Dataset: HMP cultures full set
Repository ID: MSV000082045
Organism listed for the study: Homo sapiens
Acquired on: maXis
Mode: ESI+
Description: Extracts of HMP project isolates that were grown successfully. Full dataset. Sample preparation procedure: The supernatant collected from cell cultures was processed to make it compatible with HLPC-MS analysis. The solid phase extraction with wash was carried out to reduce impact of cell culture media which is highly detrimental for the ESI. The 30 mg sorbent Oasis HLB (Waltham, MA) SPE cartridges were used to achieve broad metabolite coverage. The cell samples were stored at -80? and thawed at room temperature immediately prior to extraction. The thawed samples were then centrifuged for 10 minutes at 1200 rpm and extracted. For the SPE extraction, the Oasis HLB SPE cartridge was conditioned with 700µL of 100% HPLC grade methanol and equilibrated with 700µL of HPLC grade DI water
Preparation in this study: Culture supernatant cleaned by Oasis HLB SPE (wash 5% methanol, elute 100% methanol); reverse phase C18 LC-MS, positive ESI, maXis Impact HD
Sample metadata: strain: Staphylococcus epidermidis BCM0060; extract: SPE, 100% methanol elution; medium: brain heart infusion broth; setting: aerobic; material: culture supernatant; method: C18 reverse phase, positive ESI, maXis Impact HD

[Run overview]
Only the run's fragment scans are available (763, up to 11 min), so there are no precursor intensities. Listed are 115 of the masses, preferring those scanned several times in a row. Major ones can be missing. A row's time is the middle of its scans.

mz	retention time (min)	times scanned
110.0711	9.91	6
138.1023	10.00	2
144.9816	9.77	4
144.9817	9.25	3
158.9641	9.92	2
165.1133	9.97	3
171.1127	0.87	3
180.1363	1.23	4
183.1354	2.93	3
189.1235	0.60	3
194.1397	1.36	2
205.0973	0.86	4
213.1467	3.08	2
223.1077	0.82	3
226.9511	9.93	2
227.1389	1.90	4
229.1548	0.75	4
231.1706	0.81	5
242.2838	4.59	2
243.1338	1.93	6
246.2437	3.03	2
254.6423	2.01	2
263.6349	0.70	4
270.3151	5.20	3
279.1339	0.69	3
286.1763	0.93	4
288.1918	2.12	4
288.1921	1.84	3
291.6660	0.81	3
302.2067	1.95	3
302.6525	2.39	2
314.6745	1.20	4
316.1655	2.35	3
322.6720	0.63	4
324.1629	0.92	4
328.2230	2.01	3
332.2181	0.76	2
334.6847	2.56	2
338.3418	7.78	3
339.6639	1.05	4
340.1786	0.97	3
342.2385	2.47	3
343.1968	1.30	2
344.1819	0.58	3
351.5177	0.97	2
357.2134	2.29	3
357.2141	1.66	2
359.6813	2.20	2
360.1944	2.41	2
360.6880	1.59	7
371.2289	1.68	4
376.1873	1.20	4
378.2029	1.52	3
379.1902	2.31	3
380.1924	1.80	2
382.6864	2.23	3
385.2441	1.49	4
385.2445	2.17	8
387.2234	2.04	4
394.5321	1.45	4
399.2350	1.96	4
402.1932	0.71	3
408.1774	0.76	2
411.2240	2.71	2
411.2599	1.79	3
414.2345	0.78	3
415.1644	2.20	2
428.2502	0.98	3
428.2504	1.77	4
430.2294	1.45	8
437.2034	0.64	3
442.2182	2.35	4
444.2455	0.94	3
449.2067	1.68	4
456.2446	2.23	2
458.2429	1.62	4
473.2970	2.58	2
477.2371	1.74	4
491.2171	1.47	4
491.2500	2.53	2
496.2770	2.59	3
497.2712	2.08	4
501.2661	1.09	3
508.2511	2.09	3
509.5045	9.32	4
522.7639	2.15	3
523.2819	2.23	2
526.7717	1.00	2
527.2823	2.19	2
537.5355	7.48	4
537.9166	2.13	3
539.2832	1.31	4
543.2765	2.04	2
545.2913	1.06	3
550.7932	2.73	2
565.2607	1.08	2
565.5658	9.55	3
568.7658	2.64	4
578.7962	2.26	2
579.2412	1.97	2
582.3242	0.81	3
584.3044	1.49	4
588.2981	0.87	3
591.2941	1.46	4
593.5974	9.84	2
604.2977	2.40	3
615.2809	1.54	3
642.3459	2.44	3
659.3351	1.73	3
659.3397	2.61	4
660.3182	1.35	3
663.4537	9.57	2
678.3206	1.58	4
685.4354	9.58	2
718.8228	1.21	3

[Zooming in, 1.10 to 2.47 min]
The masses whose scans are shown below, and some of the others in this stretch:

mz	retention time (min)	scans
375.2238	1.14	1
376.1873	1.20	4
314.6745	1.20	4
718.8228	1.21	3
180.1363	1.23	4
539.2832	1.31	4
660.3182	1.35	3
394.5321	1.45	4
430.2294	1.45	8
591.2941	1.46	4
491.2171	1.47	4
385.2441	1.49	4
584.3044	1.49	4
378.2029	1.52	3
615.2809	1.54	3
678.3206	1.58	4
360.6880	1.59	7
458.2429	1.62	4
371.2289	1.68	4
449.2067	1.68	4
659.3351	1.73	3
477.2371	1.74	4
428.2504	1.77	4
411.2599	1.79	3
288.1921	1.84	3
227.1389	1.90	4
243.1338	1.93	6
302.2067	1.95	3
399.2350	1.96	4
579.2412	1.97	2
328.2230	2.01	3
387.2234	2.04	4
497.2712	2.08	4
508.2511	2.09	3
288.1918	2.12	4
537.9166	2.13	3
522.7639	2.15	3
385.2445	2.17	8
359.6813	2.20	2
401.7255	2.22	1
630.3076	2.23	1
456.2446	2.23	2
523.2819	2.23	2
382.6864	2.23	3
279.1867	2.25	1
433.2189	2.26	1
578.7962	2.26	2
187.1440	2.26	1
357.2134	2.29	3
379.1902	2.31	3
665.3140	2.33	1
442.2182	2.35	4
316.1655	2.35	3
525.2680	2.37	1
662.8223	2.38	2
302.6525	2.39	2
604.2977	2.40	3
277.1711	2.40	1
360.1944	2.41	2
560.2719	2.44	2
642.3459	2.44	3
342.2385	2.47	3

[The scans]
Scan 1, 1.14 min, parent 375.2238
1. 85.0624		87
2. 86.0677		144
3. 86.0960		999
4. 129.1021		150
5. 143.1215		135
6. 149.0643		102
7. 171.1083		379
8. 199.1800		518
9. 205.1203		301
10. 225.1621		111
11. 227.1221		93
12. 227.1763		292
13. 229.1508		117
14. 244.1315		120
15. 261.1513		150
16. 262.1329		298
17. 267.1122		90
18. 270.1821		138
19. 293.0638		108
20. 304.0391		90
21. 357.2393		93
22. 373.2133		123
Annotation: Tentative composition C16H31N4O6+.
Peaks: 86.0960 C5H12N+; 129.1021 C6H13N2O+; 199.1800 C11H23N2O+; 227.1221 C7H19N2O6+; 227.1763 C12H23N2O2+; 244.1315 C15H18NO2+
Chance of each structure for C16H30N4O6 [M+H]+: Ile-Lys-Asp, CCC(C)C(N)C(=O)NC(CCCCN)C(=O)NC(CC(=O)O)C(=O)O 6%; CC(C)CC(N)C(=O)NCC(=O)NC(CO)C(=O)NC(C(=O)O)C(C)C (in silico) 5%; other 89%

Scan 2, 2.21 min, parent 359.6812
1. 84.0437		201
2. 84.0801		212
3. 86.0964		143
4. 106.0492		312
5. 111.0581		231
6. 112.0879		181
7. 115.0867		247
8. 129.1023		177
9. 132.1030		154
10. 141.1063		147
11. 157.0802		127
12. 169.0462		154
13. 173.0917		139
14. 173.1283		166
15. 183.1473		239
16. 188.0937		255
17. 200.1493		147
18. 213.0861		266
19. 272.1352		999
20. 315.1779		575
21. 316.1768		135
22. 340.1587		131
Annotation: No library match. Formula: undetermined. Fragments with one fitting formula: 115.0867 C5H11N2O+, 106.0492 C3H8NO3+, 86.0964 C5H12N+, 84.0801 C5H10N+, 84.0437 C4H6NO+. Commonly read as 84.0801 (lysine or pipecolate immonium), 84.0437 (glutamate or glutamine fragment), though other structures fit.

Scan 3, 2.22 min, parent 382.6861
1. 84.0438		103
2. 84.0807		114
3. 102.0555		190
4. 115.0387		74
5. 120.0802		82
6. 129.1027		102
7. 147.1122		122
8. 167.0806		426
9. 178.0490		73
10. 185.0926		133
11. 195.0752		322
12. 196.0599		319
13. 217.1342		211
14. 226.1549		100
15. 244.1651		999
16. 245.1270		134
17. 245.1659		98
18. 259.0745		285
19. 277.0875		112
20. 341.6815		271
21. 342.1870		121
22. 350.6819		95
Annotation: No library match. Formula: undetermined. Fragments with one fitting formula: 129.1027 C6H13N2O+, 120.0802 C8H10N+, 115.0387 C5H7O3+, 102.0555 C4H8NO2+, 84.0807 C5H10N+, 84.0438 C4H6NO+.

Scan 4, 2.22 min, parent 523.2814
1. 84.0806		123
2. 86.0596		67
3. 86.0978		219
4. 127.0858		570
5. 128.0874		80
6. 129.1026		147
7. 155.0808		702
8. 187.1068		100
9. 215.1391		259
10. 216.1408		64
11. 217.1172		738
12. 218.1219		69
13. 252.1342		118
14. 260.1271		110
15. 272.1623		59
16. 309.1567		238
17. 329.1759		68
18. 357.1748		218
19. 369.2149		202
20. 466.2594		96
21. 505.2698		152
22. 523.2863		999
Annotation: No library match. Formula candidates: C27H43N2O6S+, score 0.18. Losses from the precursor: H2O to 505.2698. Fragments with one fitting formula: 129.1026 C6H13N2O+, 86.0596 C4H8NO+, 84.0806 C5H10N+. Commonly read as 84.0806 (lysine or pipecolate immonium), though other structures fit.

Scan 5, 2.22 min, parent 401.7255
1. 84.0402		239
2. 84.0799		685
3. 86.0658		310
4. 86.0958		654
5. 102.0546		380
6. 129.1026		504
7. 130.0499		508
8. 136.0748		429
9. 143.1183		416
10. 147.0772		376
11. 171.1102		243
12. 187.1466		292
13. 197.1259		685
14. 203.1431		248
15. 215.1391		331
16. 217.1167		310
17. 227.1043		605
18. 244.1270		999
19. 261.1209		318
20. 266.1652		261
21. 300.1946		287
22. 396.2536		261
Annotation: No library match. Formula: undetermined. Fragments with one fitting formula: 143.1183 C7H15N2O+, 130.0499 C5H8NO3+, 129.1026 C6H13N2O+, 102.0546 C4H8NO2+, 86.0958 C5H12N+, 84.0799 C5H10N+. Commonly read as 86.0958 (leucine or isoleucine immonium), 84.0799 (lysine or pipecolate immonium), though other structures fit.

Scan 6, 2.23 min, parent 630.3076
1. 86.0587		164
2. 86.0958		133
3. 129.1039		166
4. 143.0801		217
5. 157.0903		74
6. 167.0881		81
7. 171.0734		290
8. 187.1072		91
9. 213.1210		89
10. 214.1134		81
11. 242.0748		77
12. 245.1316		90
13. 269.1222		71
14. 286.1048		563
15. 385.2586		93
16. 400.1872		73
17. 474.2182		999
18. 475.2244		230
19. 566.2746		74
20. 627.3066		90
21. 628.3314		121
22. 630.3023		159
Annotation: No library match. Formula: undetermined. Fragments with one fitting formula: 86.0958 C5H12N+, 86.0587 C4H8NO+.

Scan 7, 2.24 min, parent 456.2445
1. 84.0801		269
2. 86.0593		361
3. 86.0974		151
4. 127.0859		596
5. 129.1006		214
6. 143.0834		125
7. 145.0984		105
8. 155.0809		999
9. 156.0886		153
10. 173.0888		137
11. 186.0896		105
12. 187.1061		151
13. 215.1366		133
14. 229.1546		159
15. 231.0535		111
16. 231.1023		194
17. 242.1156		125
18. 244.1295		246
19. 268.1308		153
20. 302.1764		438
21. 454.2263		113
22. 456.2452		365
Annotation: Likely formula C20H33N5O7 ([M+H]+, ion C20H34N5O7+). This scan alone may not settle the call.
Peaks: 84.0801 C5H10N+; 86.0593 C4H8NO+; 127.0859 C6H11N2O+; 155.0809 C7H11N2O2+; 229.1546 C11H21N2O3+; 231.1023 C14H15O3+; 244.1295 C10H18N3O4+; 268.1308 C17H18NO2+; 302.1764 C18H24NO3+; 456.2452 C20H34N5O7+ (precursor)

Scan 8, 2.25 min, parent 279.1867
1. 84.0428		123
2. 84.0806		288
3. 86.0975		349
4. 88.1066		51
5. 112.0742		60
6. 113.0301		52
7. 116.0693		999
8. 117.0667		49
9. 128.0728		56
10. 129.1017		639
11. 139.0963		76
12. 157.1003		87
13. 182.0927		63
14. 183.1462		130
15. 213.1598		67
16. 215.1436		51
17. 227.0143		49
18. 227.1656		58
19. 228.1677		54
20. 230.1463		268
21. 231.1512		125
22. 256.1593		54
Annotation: Tentative composition C19H23N2+. This scan alone may not settle the call. Some main peaks are unassigned, so the spectrum may be mixed.

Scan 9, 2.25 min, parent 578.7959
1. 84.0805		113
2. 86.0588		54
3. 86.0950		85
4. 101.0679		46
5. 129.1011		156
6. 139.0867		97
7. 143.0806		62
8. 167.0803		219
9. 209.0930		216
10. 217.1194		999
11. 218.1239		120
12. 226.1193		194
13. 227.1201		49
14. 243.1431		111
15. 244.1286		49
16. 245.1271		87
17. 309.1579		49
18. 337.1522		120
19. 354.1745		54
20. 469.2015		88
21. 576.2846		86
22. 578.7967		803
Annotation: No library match. Formula: undetermined. Fragments with one fitting formula: 143.0806 C6H11N2O2+, 86.0950 C5H12N+, 86.0588 C4H8NO+, 84.0805 C5H10N+.

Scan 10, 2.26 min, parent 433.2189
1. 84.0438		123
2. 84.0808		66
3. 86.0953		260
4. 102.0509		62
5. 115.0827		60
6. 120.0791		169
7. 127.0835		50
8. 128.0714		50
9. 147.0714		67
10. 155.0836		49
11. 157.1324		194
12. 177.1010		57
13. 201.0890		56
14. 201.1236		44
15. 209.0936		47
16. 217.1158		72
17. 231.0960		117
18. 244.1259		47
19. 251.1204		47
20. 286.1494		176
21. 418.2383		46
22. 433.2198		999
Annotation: Likely formula C20H28N6O5 ([M+H]+, ion C20H29N6O5+). This scan alone may not settle the call.
Peaks: 84.0438 C4H6NO+; 84.0808 C5H10N+; 86.0953 C5H12N+; 128.0714 C6H10NO2+; 157.1324 C8H17N2O+; 177.1010 C10H13N2O+; 201.1236 C9H17N2O3+; 209.0936 C13H11N3+•; 231.0960 C9H15N2O5+; 244.1259 C8H16N6O3+•; 286.1494 C11H20N5O4+; 433.2198 C20H29N6O5+ (precursor)
Chance of each structure: N=C(N)NCCCC(NC(=O)C1CCC(=O)N1)C(=O)NC(Cc1ccccc1)C(=O)O as [M+H]+ (in silico) 11%; Glu-Arg-Phe, NC(N)=NCCCC(NC(=O)C(N)CCC(=O)O)C(=O)NC(Cc1ccccc1)C(=O)O as [M+H-H2O]+ 3%; other 86%

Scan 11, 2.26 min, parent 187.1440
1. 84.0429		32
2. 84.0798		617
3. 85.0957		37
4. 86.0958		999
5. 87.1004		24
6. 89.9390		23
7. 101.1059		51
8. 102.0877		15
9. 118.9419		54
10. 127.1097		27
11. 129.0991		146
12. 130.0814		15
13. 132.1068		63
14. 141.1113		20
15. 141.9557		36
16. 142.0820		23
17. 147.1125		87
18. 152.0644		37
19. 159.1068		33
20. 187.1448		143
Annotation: The ion is C9H19N2O2+. This scan alone may not settle the call.
Peaks: 84.0798 C5H10N+; 86.0958 C5H12N+; 101.1059 C5H13N2+ (loss of C4H6O2); 147.1125 C6H15N2O2+ (loss of C3H4); 187.1448 C9H19N2O2+ (precursor)

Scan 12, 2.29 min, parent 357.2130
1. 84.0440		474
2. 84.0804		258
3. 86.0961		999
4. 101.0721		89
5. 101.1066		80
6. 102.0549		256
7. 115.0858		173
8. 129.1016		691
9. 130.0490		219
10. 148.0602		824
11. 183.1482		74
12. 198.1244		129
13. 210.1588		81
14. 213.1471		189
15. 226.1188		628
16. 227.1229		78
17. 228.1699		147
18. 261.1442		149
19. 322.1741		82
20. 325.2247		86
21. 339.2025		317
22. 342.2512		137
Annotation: Likely formula C16H28N4O5 ([M+H]+, ion C16H29N4O5+).
Peaks: 84.0440 C4H6NO+; 84.0804 C5H10N+; 86.0961 C5H12N+; 101.1066 C5H13N2+; 102.0549 C4H8NO2+; 115.0858 C5H11N2O+; 129.1016 C6H13N2O+; 130.0490 C5H8NO3+; 148.0602 C5H10NO4+; 183.1482 C10H19N2O+; 210.1588 C11H20N3O+; 213.1471 C12H21O3+; 226.1188 C10H16N3O3+; 228.1699 C11H22N3O2+; 261.1442 C11H21N2O5+ (loss of C5H8N2); 322.1741 C16H24N3O4+ (loss of H2O + NH3); 339.2025 C16H27N4O4+ (loss of H2O)

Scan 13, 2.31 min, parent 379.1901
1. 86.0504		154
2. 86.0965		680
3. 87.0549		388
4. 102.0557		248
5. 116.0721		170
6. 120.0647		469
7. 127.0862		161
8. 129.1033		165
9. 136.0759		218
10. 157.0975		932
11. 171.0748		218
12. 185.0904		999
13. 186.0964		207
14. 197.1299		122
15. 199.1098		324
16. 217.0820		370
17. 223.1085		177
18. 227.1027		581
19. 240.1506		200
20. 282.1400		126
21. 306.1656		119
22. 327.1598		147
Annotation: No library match. Formula: undetermined. Fragments with one fitting formula: 136.0759 C8H10NO+, 120.0647 C4H10NO3+, 102.0557 C4H8NO2+, 87.0549 C3H7N2O+, 86.0965 C5H12N+. Commonly read as 136.0759 (tyrosine immonium), 86.0965 (leucine or isoleucine immonium), though other structures fit.

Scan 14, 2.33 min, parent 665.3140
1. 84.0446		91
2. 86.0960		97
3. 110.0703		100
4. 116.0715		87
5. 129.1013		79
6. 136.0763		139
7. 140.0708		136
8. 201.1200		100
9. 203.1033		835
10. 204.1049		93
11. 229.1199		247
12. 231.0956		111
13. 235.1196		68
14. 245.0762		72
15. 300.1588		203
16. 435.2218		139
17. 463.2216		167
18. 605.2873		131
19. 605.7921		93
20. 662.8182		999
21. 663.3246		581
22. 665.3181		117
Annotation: Likely formula C30H44N6O11 ([M+H]+, ion C30H45N6O11+).
Peaks: 84.0446 C4H6NO+; 86.0960 C5H12N+; 110.0703 C5H8N3+; 129.1013 C6H13N2O+; 136.0763 C8H10NO+; 140.0708 C7H10NO2+; 300.1588 C18H22NO3+; 463.2216 C27H31N2O5+; 605.2873 C28H41N6O9+ (loss of C2H4O2); 665.3181 C30H45N6O11+ (precursor)

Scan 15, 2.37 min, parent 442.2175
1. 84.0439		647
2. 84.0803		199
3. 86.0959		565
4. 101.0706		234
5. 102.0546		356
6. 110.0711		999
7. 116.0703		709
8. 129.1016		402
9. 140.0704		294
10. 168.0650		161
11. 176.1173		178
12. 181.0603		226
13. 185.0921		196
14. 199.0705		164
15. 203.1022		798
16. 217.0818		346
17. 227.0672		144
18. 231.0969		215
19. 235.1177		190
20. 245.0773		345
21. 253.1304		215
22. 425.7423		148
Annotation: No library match. Formula candidates: C20H32N3O8+, score 0.14. Fragments with one fitting formula: 116.0703 C5H10NO2+, 102.0546 C4H8NO2+, 101.0706 C4H9N2O+, 86.0959 C5H12N+, 84.0803 C5H10N+, 84.0439 C4H6NO+. Commonly read as 86.0959 (leucine or isoleucine immonium), 84.0803 (lysine or pipecolate immonium), 84.0439 (glutamate or glutamine fragment), though other structures fit.

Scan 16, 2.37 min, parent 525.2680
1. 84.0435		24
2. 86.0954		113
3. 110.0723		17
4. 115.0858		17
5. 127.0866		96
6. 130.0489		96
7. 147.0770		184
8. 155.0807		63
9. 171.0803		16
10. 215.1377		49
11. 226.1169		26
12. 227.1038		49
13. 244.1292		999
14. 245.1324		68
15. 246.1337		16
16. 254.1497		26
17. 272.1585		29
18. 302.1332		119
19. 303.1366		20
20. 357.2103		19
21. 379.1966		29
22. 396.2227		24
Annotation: Likely formula C23H36N6O8 ([M+H]+, ion C23H37N6O8+).
Peaks: 86.0954 C5H12N+; 127.0866 C6H11N2O+; 130.0489 C5H8NO3+; 147.0770 C5H11N2O3+; 155.0807 C7H11N2O2+; 215.1377 C10H19N2O3+; 227.1038 C11H11N6+; 244.1292 C10H18N3O4+; 302.1332 C12H20N3O6+

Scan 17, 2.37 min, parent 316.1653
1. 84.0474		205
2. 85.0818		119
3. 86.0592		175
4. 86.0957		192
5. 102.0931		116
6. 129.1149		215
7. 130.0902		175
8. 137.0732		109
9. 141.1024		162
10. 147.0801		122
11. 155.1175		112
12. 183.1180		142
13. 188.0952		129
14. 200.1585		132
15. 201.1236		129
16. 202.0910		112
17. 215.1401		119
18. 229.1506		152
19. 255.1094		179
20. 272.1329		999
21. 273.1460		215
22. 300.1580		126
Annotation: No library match. Formula: undetermined. Fragments with one fitting formula: 86.0957 C5H12N+, 86.0592 C4H8NO+. Commonly read as 86.0957 (leucine or isoleucine immonium), though other structures fit.

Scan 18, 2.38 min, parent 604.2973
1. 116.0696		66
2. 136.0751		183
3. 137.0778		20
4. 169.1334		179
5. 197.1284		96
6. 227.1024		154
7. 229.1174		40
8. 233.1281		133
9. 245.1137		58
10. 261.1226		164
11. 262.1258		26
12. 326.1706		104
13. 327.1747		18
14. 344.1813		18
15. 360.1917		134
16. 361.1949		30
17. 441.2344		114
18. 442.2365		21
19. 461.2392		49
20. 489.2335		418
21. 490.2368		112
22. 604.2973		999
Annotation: [M+H]+ of C29H41N5O9; probably beta-casochemotide-1, CC(C)C(NC(=O)C1CCCN1C(=O)C(N)Cc1ccc(O)cc1)C(=O)NC(CCC(=O)O)C(=O)N1CCCC1C(=O)O or a near isomer.
Peaks: 116.0696 C5H10NO2+; 136.0751 C8H10NO+; 169.1334 C9H17N2O+; 197.1284 C10H17N2O2+; 227.1024 C10H15N2O4+; 229.1174 C10H17N2O4+; 233.1281 C13H17N2O2+; 245.1137 C10H17N2O5+; 261.1226 C14H17N2O3+; 326.1706 C15H24N3O5+; 344.1813 C15H26N3O6+; 360.1917 C19H26N3O4+; 489.2335 C24H33N4O7+; 604.2973 C29H42N5O9+ (precursor)

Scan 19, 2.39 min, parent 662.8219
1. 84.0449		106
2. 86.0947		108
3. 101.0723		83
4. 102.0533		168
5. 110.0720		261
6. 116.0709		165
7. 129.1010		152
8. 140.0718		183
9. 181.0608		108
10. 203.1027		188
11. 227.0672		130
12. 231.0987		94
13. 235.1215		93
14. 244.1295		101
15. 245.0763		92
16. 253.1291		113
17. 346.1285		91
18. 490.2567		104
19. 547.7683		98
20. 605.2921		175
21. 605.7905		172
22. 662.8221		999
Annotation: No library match. Formula: undetermined. Fragments with one fitting formula: 116.0709 C5H10NO2+, 84.0449 C4H6NO+. Commonly read as 84.0449 (glutamate or glutamine fragment), though other structures fit.

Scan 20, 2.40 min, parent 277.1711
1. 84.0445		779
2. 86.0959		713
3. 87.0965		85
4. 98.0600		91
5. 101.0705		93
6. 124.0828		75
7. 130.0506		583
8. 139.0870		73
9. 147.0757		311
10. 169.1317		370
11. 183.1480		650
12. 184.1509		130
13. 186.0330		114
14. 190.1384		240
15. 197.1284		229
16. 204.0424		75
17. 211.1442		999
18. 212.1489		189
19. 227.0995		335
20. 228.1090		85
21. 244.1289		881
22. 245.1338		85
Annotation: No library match. Formula: undetermined. Fragments with one fitting formula: 86.0959 C5H12N+, 84.0445 C4H6NO+. Commonly read as 86.0959 (leucine or isoleucine immonium), 84.0445 (glutamate or glutamine fragment), though other structures fit.

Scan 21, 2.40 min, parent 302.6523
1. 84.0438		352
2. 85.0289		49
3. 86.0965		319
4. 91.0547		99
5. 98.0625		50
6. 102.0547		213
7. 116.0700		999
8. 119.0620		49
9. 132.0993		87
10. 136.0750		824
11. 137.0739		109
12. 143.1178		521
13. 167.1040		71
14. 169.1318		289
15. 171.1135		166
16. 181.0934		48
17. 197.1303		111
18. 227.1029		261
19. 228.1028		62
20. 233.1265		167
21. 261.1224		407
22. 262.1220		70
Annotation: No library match. Formula: undetermined. Fragments with one fitting formula: 102.0547 C4H8NO2+, 91.0547 C7H7+, 86.0965 C5H12N+, 84.0438 C4H6NO+. Commonly read as 86.0965 (leucine or isoleucine immonium), 84.0438 (glutamate or glutamine fragment), though other structures fit.

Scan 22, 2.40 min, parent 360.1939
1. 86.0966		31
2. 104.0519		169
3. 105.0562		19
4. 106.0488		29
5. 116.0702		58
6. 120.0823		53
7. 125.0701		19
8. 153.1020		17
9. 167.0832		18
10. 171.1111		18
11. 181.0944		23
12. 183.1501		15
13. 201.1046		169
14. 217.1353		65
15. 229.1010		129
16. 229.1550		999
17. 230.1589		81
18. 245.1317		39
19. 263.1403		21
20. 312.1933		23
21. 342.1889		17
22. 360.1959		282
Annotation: Likely formula C16H29N3O4S ([M+H]+, ion C16H30N3O4S+).
Peaks: 104.0519 C4H10NS+; 116.0702 C5H10NO2+; 201.1046 C9H17N2OS+; 217.1353 C10H21N2OS+; 229.1010 C10H17N2O2S+; 229.1550 C11H21N2O3+; 360.1959 C16H30N3O4S+ (precursor)
Chance of each structure for C16H29N3O4S [M+H]+: Met-Pro-Ile, CCC(C)C(NC(=O)C1CCCN1C(=O)C(N)CCSC)C(=O)O 26%; Met-Pro-Leu, CSCCC(N)C(=O)N1CCCC1C(=O)NC(CC(C)C)C(=O)O 21%; other 53%

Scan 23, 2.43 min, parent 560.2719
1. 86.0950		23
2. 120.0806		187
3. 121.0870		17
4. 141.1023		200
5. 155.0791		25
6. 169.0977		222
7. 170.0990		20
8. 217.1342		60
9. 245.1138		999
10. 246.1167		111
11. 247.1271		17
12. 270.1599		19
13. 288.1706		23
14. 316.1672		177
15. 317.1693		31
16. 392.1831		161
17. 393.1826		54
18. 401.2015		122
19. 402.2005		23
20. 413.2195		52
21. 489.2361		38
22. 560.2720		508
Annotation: [M+H]+ of C27H37N5O8; probably CC(N)C(=O)N1CCCC1C(=O)NC(Cc1ccccc1)C(=O)N1CCCC1C(=O)NC(CCC(=O)O)C(=O)O or a near isomer.
Peaks: 120.0806 C8H10N+; 141.1023 C7H13N2O+; 169.0977 C8H13N2O2+; 217.1342 C13H17N2O+; 245.1138 C10H17N2O5+; 401.2015 C17H29N4O7+; 560.2720 C27H38N5O8+ (precursor)

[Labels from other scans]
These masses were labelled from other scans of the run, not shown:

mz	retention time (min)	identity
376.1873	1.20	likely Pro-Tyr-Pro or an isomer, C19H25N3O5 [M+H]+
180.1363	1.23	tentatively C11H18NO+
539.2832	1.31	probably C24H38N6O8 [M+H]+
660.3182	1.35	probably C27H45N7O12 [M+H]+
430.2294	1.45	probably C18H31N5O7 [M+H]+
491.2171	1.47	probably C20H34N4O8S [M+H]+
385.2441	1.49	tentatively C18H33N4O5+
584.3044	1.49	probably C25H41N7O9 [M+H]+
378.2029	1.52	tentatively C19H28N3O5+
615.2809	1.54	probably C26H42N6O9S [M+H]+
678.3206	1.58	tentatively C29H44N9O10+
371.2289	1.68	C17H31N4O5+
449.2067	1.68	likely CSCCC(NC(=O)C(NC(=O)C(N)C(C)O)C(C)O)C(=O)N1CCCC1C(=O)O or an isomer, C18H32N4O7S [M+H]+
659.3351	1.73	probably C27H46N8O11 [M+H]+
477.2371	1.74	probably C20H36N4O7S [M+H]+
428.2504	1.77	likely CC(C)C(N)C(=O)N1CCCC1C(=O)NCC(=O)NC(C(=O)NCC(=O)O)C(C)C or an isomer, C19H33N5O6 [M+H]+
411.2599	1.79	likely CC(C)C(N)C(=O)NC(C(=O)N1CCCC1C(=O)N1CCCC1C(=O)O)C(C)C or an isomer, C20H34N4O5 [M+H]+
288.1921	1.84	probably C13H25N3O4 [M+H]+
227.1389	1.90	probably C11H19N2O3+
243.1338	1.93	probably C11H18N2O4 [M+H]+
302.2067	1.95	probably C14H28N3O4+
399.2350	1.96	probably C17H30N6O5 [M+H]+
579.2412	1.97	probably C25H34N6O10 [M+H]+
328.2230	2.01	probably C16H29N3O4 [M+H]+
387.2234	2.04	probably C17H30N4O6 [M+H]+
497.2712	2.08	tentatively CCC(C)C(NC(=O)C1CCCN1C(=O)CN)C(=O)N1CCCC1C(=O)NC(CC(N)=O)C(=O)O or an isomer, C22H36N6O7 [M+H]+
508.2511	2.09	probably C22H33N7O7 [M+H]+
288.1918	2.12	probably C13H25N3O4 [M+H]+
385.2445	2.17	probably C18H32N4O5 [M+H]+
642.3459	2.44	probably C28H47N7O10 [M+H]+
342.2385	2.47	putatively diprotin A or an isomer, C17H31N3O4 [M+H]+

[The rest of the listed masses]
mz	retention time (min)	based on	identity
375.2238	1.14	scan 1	tentatively C16H31N4O6+
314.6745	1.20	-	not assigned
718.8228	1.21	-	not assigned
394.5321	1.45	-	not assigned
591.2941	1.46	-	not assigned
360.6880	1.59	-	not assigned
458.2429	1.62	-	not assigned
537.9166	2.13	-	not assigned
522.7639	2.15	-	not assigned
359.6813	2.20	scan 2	not assigned
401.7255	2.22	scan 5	not assigned
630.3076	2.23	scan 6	not assigned
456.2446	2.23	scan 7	probably C20H33N5O7 [M+H]+
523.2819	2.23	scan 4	not assigned
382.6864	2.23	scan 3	not assigned
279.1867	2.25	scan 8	tentatively C19H23N2+ (the spectrum may be mixed)
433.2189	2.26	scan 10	probably C20H28N6O5 [M+H]+
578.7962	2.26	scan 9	not assigned
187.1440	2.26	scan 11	probably C9H19N2O2+
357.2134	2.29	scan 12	probably C16H28N4O5 [M+H]+
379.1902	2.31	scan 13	not assigned
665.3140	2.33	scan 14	probably C30H44N6O11 [M+H]+
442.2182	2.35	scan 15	not assigned
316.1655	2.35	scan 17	not assigned
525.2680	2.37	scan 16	probably C23H36N6O8 [M+H]+
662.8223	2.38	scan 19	not assigned
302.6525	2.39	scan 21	not assigned
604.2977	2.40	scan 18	likely beta-casochemotide-1 or an isomer, C29H41N5O9 [M+H]+
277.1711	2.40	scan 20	not assigned
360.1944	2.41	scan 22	probably C16H29N3O4S [M+H]+
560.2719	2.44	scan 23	likely CC(N)C(=O)N1CCCC1C(=O)NC(Cc1ccccc1)C(=O)N1CCCC1C(=O)NC(CCC(=O)O)C(=O)O or an isomer, C27H37N5O8 [M+H]+